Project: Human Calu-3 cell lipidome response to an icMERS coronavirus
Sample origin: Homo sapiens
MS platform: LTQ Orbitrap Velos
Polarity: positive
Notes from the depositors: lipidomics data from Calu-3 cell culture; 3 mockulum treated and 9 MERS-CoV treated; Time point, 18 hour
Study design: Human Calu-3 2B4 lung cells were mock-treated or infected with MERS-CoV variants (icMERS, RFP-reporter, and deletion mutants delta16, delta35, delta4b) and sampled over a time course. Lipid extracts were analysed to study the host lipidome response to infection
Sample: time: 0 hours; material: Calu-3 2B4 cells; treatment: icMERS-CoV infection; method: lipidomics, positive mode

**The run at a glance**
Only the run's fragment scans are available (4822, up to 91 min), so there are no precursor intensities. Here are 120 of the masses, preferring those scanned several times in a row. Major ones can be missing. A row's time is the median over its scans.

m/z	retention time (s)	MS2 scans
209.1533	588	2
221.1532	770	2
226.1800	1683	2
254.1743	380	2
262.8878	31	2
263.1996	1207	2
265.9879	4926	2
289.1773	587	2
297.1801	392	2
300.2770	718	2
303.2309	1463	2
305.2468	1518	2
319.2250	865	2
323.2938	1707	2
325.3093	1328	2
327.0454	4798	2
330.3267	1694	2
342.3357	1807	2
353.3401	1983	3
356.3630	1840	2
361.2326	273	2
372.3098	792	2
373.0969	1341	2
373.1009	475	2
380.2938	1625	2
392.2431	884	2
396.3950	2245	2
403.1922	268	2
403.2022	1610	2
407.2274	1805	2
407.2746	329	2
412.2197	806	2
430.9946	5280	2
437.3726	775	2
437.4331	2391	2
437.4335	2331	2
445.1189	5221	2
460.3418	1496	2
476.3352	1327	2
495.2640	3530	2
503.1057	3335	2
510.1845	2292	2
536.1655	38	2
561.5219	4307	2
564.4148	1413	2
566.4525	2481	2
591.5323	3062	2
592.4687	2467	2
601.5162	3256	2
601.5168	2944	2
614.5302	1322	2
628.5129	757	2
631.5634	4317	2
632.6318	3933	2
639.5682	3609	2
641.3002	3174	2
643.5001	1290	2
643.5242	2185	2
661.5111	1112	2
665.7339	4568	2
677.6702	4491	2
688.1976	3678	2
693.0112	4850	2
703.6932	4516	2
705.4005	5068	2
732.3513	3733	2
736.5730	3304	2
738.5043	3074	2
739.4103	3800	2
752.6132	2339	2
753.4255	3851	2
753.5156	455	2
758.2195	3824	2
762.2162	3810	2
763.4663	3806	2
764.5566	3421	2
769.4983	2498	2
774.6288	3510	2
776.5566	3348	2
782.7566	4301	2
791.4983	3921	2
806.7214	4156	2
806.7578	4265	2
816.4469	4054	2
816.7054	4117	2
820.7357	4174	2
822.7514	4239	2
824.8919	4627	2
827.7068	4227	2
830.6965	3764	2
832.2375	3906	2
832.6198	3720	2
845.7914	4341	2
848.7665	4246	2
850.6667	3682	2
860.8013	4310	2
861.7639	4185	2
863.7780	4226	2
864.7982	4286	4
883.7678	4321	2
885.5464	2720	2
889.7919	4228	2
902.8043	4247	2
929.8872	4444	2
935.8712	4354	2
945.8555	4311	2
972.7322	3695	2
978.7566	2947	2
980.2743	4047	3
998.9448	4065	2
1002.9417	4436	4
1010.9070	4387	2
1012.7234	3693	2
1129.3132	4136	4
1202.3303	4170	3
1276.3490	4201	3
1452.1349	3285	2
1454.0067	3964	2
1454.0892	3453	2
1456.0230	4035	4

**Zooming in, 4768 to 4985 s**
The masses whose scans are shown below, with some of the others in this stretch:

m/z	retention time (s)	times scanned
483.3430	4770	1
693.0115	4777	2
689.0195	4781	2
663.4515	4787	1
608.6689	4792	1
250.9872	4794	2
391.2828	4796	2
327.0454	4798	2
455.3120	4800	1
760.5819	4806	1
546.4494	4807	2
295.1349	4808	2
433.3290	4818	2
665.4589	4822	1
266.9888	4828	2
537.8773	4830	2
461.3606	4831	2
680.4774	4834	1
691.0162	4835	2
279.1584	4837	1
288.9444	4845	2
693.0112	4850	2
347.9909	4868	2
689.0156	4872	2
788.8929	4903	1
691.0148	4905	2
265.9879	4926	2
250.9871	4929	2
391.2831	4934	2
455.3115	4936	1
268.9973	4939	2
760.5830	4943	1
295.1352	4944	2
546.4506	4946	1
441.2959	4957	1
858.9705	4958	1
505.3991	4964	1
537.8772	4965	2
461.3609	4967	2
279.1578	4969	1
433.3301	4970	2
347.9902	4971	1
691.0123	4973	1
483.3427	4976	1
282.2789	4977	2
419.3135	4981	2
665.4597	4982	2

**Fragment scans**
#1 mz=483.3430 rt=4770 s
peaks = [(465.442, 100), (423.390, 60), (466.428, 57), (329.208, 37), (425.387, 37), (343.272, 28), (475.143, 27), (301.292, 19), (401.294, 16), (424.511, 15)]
The ion is C29H48NaO4+. This scan alone may not settle the call.

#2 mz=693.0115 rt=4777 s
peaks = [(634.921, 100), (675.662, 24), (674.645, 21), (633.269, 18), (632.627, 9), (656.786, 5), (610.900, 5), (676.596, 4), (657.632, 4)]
Likely inorganic or metal-containing ion. This scan alone may not settle the call.

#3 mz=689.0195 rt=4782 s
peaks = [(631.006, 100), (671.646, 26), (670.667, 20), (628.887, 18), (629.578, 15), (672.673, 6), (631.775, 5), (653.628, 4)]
Likely inorganic or metal-containing ion. This scan alone may not settle the call.

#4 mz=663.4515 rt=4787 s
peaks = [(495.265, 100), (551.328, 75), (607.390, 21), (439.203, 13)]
[M+H]+ of C42H63O4P; best candidate, uncertain: Tris(2,4-di-tert-butylphenyl)phosphate, CC(C)(C)c1ccc(OP(=O)(Oc2ccc(C(C)(C)C)cc2C(C)(C)C)Oc2ccc(C(C)(C)C)cc2C(C)(C)C)c(C(C)(C)C)c1.
Assigned peaks:
  439.203 = C26H32O4P+
  495.265 = C30H40O4P+
  551.328 = C34H48O4P+
  607.390 = C38H56O4P+ (C4H8 lost)
Candidates for C42H63O4P [M+H]+, with the chance of each:
  0.54 Tris(2,4-di-tert-butylphenyl)phosphate, CC(C)(C)c1ccc(OP(=O)(Oc2ccc(C(C)(C)C)cc2C(C)(C)C)Oc2ccc(C(C)(C)C)cc2C(C)(C)C)c(C(C)(C)C)c1
  0.04 tris(3,5-ditert-butylphenyl) phosphate, CC(C)(C)c1cc(OP(=O)(Oc2cc(C(C)(C)C)cc(C(C)(C)C)c2)Oc2cc(C(C)(C)C)cc(C(C)(C)C)c2)cc(C(C)(C)C)c1
  0.42 not listed

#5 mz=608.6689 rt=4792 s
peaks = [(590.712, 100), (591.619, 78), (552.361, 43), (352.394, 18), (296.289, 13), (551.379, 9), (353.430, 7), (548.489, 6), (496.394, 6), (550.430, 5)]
The ion is C41H86NO+. This scan alone may not settle the call.

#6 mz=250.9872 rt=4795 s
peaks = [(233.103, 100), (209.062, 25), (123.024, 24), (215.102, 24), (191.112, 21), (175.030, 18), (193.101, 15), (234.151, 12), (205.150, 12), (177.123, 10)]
Likely inorganic or metal-containing ion. This scan alone may not settle the call.

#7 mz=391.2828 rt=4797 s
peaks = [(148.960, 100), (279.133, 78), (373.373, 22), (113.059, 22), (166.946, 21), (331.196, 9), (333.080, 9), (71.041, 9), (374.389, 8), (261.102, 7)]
Tentative composition C24H39O4+. This scan alone may not settle the call. Some main peaks are unassigned, so the spectrum may be mixed.

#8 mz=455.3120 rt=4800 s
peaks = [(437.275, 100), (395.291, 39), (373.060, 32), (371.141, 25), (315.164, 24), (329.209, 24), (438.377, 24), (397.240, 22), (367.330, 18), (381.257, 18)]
Tentative composition C27H44NaO4+.

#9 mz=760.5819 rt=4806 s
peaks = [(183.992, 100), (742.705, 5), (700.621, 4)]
The ion is C42H83NO8P+. This scan alone may not settle the call.
Assigned peaks:
  183.992 = C7H5O4P+•

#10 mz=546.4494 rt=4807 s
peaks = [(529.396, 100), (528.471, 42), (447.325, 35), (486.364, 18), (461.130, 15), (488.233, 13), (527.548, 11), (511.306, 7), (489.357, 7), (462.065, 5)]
Tentative composition C34H60NO4+. This scan alone may not settle the call. Some main peaks are unassigned, so the spectrum may be mixed.

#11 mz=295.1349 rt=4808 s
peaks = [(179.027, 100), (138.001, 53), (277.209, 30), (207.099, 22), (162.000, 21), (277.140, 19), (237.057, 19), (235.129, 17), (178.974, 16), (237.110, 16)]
Not annotated.

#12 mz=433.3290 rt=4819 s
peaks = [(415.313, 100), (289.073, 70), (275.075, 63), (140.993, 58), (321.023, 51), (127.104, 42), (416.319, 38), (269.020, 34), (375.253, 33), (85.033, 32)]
Tentative composition C27H45O4+. This scan alone may not settle the call. Some main peaks are unassigned, so the spectrum may be mixed.

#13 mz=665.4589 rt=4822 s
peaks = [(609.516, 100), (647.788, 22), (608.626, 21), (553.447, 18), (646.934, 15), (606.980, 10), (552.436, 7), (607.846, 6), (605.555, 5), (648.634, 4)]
Tentative composition C42H64O4P+. The selected precursor is its M+2 isotope peak.

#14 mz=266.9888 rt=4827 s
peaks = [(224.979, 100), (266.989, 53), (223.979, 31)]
Likely inorganic or metal-containing ion.

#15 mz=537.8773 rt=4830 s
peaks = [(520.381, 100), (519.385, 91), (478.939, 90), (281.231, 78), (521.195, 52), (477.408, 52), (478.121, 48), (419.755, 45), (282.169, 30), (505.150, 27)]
Likely inorganic or metal-containing ion. This scan alone may not settle the call.

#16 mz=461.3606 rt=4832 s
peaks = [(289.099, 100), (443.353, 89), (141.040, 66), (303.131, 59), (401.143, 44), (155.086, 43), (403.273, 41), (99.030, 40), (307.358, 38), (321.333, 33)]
Tentative composition C29H49O4+. Some main peaks are unassigned, so the spectrum may be mixed.

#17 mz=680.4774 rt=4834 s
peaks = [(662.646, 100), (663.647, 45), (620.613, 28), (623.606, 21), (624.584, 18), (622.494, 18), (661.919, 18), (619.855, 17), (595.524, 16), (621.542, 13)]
Tentative composition C42H67NO4P+. This ion alone may not settle the call. Some main peaks are unassigned, so the spectrum may be mixed.

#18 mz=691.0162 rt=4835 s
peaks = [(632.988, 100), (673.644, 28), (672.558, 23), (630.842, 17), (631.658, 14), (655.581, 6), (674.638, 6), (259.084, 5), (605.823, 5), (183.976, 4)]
Likely inorganic or metal-containing ion. This scan alone may not settle the call.

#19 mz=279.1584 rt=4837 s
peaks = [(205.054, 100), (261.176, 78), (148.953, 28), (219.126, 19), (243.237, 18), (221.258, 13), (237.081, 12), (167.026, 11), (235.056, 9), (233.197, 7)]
The ion is C16H23O4+. This scan alone may not settle the call. Some main peaks are unassigned, so the spectrum may be mixed.

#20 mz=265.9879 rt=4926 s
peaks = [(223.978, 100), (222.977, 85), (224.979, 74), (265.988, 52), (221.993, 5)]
Likely inorganic or metal-containing ion.

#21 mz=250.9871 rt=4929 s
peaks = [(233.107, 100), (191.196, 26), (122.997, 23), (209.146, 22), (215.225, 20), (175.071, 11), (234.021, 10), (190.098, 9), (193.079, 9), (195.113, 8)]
Likely inorganic or metal-containing ion. This scan alone may not settle the call.

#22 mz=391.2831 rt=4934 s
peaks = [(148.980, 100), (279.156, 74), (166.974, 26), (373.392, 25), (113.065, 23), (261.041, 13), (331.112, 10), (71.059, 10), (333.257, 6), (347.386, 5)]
Tentative composition C24H39O4+. Some main peaks are unassigned, so the spectrum may be mixed.

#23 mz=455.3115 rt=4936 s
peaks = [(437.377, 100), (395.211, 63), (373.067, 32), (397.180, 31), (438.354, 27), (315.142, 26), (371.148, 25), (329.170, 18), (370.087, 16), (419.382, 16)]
Tentative composition C27H44NaO4+. This ion alone may not settle the call.

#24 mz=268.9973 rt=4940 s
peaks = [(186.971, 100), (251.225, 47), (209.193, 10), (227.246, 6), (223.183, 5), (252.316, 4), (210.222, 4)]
Likely salt cluster ion: C6H9O6Na4+. This scan alone may not settle the call.

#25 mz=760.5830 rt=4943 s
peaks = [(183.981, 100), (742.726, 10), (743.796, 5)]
Tentative composition C42H83NO8P+. This scan alone may not settle the call.

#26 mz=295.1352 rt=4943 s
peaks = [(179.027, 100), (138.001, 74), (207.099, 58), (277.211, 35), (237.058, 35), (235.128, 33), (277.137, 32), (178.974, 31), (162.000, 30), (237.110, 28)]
No annotation.

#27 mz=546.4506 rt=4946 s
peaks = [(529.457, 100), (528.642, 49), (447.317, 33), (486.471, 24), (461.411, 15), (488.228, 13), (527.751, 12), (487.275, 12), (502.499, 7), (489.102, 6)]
Tentative composition C34H60NO4+. This scan alone may not settle the call. Some main peaks are unassigned, so the spectrum may be mixed.

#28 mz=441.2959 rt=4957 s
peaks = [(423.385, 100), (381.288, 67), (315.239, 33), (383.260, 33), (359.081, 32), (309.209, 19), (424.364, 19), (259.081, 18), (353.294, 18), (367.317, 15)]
Tentative composition C26H42NaO4+. This ion alone may not settle the call.

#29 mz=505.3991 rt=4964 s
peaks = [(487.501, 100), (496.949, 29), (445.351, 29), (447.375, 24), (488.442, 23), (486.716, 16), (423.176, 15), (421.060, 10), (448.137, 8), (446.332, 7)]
Tentative composition C30H53N2O4+. This scan alone may not settle the call.

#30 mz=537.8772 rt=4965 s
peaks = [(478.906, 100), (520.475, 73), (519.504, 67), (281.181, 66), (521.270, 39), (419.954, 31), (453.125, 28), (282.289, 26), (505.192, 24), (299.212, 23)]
Likely inorganic or metal-containing ion. This scan alone may not settle the call.

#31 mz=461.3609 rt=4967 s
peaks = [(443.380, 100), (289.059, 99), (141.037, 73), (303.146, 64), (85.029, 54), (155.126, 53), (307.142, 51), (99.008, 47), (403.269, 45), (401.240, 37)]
Tentative composition C29H49O4+. This scan alone may not settle the call. Some main peaks are unassigned, so the spectrum may be mixed.

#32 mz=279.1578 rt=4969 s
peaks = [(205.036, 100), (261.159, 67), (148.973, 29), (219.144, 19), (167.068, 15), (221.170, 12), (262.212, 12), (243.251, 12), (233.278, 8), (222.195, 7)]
The ion is C16H23O4+. This scan alone may not settle the call. Some main peaks are unassigned, so the spectrum may be mixed.

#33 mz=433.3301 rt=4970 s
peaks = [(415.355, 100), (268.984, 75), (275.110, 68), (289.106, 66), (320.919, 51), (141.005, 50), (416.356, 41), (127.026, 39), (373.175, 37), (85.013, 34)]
Tentative composition C27H45O4+. This scan alone may not settle the call. Some main peaks are unassigned, so the spectrum may be mixed.

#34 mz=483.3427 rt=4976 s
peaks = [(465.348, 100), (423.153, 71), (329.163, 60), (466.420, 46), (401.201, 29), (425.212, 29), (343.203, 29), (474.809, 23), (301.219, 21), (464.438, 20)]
Tentative composition C29H48NaO4+. This scan alone may not settle the call.

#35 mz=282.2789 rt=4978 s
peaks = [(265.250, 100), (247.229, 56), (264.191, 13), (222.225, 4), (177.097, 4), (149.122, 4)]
The ion is C18H36NO+. This scan alone may not settle the call.

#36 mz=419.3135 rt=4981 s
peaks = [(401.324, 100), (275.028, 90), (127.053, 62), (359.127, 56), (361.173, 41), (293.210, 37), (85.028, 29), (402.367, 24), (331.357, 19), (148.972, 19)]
Tentative composition C26H43O4+. This scan alone may not settle the call. Some main peaks are unassigned, so the spectrum may be mixed.

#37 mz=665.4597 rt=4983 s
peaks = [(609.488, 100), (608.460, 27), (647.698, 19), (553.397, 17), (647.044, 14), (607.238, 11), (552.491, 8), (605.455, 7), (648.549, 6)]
Tentative composition C42H64O4P+. The selected precursor is its M+2 isotope peak.

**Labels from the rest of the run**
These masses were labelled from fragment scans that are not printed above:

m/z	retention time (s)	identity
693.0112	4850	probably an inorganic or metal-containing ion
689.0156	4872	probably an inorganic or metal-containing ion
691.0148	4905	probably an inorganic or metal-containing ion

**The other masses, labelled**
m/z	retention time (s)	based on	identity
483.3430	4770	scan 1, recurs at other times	probably C29H48NaO4+ (perhaps background, or a peak's tail)
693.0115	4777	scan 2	probably an inorganic or metal-containing ion
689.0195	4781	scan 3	probably an inorganic or metal-containing ion
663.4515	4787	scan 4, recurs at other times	tentatively Tris(2,4-di-tert-butylphenyl)phosphate, C42H63O4P [M+H]+, usually a lab contaminant (perhaps background, or a peak's tail)
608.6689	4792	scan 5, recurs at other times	probably C41H86NO+ (perhaps background, or a peak's tail)
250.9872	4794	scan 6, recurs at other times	probably an inorganic or metal-containing ion (perhaps background, or a peak's tail)
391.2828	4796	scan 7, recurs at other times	tentatively C24H39O4+ (the spectrum may be mixed) (perhaps background, or a peak's tail)
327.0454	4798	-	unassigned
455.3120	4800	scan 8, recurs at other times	tentatively C27H44NaO4+ (perhaps background, or a peak's tail)
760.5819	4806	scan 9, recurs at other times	probably C42H83NO8P+ (perhaps background, or a peak's tail)
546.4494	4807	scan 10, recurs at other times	tentatively C34H60NO4+ (the spectrum may be mixed) (perhaps background, or a peak's tail)
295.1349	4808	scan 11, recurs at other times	unassigned (perhaps background, or a peak's tail)
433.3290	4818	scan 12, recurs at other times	tentatively C27H45O4+ (the spectrum may be mixed) (perhaps background, or a peak's tail)
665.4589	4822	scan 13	perhaps an isotope peak of C42H64O4P+
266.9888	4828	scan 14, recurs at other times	probably an inorganic or metal-containing ion (perhaps background, or a peak's tail)
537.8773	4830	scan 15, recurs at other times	probably an inorganic or metal-containing ion (perhaps background, or a peak's tail)
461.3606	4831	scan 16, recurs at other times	tentatively C29H49O4+ (the spectrum may be mixed) (perhaps background, or a peak's tail)
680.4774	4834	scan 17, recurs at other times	tentatively C42H67NO4P+ (the spectrum may be mixed) (perhaps background, or a peak's tail)
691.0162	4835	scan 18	probably an inorganic or metal-containing ion
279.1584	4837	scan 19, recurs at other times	probably C16H23O4+ (the spectrum may be mixed) (perhaps background, or a peak's tail)
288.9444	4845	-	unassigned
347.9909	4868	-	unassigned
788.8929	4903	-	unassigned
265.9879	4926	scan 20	probably an inorganic or metal-containing ion
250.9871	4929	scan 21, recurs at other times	probably an inorganic or metal-containing ion (perhaps background, or a peak's tail)
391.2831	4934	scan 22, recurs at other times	tentatively C24H39O4+ (the spectrum may be mixed) (perhaps background, or a peak's tail)
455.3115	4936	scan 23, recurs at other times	tentatively C27H44NaO4+ (perhaps background, or a peak's tail)
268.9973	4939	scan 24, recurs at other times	probably a salt cluster ion (perhaps background, or a peak's tail)
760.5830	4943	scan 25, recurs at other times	tentatively C42H83NO8P+ (perhaps background, or a peak's tail)
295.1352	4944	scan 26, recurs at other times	unassigned (perhaps background, or a peak's tail)
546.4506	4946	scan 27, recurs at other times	tentatively C34H60NO4+ (the spectrum may be mixed) (perhaps background, or a peak's tail)
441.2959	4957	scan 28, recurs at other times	tentatively C26H42NaO4+ (perhaps background, or a peak's tail)
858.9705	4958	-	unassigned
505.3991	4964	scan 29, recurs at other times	tentatively C30H53N2O4+ (perhaps background, or a peak's tail)
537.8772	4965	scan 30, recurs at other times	probably an inorganic or metal-containing ion (perhaps background, or a peak's tail)
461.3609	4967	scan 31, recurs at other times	tentatively C29H49O4+ (the spectrum may be mixed) (perhaps background, or a peak's tail)
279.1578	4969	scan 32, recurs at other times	probably C16H23O4+ (the spectrum may be mixed) (perhaps background, or a peak's tail)
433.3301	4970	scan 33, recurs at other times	tentatively C27H45O4+ (the spectrum may be mixed) (perhaps background, or a peak's tail)
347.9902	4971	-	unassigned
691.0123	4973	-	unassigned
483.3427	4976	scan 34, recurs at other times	tentatively C29H48NaO4+ (perhaps background, or a peak's tail)
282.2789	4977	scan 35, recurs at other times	probably C18H36NO+ (perhaps background, or a peak's tail)
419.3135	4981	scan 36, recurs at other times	tentatively C26H43O4+ (the spectrum may be mixed) (perhaps background, or a peak's tail)
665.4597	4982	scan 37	perhaps an isotope peak of C42H64O4P+